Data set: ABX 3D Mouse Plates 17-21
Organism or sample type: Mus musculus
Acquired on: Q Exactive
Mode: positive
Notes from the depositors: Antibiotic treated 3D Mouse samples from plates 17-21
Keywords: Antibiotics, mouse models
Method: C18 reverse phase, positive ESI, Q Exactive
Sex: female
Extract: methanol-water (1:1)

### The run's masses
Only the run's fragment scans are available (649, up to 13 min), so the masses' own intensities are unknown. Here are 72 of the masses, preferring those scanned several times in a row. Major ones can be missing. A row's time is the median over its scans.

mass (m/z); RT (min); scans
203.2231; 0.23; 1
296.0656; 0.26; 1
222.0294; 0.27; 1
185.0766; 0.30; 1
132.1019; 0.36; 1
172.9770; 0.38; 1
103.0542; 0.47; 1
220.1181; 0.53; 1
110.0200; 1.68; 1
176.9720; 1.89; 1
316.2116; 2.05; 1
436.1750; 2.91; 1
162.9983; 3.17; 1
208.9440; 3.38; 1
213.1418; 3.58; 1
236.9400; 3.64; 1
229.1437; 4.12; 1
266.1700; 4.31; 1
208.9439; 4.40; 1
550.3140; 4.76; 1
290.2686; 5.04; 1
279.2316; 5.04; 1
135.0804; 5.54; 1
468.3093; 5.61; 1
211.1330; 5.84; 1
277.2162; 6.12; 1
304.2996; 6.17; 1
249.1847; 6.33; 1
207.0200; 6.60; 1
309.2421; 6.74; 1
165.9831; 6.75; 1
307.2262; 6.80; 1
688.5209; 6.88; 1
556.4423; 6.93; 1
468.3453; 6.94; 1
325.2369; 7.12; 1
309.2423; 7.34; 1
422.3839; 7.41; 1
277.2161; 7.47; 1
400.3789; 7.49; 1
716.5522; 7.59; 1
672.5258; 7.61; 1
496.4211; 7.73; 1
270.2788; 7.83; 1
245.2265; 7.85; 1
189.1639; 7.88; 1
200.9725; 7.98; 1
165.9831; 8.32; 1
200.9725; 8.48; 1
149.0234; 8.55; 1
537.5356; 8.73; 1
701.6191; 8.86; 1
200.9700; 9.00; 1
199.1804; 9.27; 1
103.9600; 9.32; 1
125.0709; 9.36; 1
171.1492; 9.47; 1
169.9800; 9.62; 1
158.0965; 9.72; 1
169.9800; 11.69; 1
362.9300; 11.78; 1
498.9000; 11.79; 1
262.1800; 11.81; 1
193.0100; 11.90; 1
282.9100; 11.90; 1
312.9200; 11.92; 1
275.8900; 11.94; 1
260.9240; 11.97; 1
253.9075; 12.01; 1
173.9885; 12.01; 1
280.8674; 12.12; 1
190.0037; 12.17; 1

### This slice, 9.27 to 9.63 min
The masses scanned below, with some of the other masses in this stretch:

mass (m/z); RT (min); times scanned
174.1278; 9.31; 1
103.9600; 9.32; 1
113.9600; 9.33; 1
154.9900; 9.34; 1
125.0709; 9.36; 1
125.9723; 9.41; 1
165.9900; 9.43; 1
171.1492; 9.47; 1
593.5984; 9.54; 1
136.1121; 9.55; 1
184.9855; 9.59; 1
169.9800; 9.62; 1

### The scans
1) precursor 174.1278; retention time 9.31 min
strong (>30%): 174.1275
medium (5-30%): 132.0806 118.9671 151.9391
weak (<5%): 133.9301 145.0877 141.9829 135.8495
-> Likely formula C12H15N ([M+H]+, ion C12H16N+).

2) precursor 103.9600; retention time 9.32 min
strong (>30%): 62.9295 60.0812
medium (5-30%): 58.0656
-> Likely inorganic or metal-containing ion. A better scan would help confirm this.

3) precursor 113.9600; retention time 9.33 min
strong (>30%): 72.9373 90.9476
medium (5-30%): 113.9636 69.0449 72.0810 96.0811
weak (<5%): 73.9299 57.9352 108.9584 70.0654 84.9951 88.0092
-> Likely inorganic or metal-containing ion.

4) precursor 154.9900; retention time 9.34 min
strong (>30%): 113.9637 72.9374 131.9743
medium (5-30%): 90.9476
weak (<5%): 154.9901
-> Likely inorganic or metal-containing ion.

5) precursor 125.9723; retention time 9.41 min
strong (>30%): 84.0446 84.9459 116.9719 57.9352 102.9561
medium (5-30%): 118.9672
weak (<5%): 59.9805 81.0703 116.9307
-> Likely inorganic or metal-containing ion.

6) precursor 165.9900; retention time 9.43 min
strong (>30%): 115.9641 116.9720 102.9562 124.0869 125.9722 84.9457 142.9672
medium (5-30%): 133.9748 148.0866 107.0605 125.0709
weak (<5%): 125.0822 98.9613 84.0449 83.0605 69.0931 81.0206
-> Likely inorganic or metal-containing ion.

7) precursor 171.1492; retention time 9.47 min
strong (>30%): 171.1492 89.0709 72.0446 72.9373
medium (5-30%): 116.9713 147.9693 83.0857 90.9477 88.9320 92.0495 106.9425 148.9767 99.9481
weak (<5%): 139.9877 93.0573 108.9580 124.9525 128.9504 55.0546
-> Tentatively 3-Cyclohexyl-1,1-dimethylurea, CN(C)C(=O)NC1CCCCC1 (C9H18N2O, [M+H]+).
Peaks: 72.0446 C3H6NO+ (C6H13N lost); 83.0857 C6H11+ (C3H8N2O lost); 89.0709 C3H9N2O+ (C6H10 lost); 92.0495 C6H6N+; 171.1492 C9H19N2O+ (precursor)
Chance of each structure for C9H18N2O [M+H]+: 3-Cyclohexyl-1,1-dimethylurea, CN(C)C(=O)NC1CCCCC1 (0.58); none of these (0.42)

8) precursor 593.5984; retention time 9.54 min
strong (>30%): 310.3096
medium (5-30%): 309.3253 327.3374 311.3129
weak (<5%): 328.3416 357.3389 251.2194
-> Likely CCCCCCCCCCCCCCCCCC(=O)NCCNC(=O)CCCCCCCCCCCCCCCCC or a close isomer (C38H76N2O2, [M+H]+). Likely class: Fatty Acyls.
Peaks: 310.3096 C20H40NO+; 327.3374 C20H43N2O+

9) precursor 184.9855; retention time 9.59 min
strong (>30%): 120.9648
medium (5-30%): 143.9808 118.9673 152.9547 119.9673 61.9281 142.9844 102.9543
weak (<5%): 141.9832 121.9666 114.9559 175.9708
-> Likely inorganic or metal-containing ion.

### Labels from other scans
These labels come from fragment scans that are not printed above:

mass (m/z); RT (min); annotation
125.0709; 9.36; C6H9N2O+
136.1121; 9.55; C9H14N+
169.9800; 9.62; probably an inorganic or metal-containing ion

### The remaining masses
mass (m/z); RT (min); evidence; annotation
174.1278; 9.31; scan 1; probably C12H15N [M+H]+
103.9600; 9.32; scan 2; probably an inorganic or metal-containing ion
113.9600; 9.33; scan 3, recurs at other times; probably an inorganic or metal-containing ion (perhaps background, or a peak's tail)
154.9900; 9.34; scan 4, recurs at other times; probably an inorganic or metal-containing ion (perhaps background, or a peak's tail)
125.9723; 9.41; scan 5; probably an inorganic or metal-containing ion
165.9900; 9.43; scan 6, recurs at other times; probably an inorganic or metal-containing ion (perhaps background, or a peak's tail)
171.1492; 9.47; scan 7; tentatively 3-Cyclohexyl-1,1-dimethylurea, C9H18N2O [M+H]+
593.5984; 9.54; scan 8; likely CCCCCCCCCCCCCCCCCC(=O)NCCNC(=O)CCCCCCCCCCCCCCCCC or an isomer, C38H76N2O2 [M+H]+, usually a lab contaminant
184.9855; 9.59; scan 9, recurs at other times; probably an inorganic or metal-containing ion (perhaps background, or a peak's tail)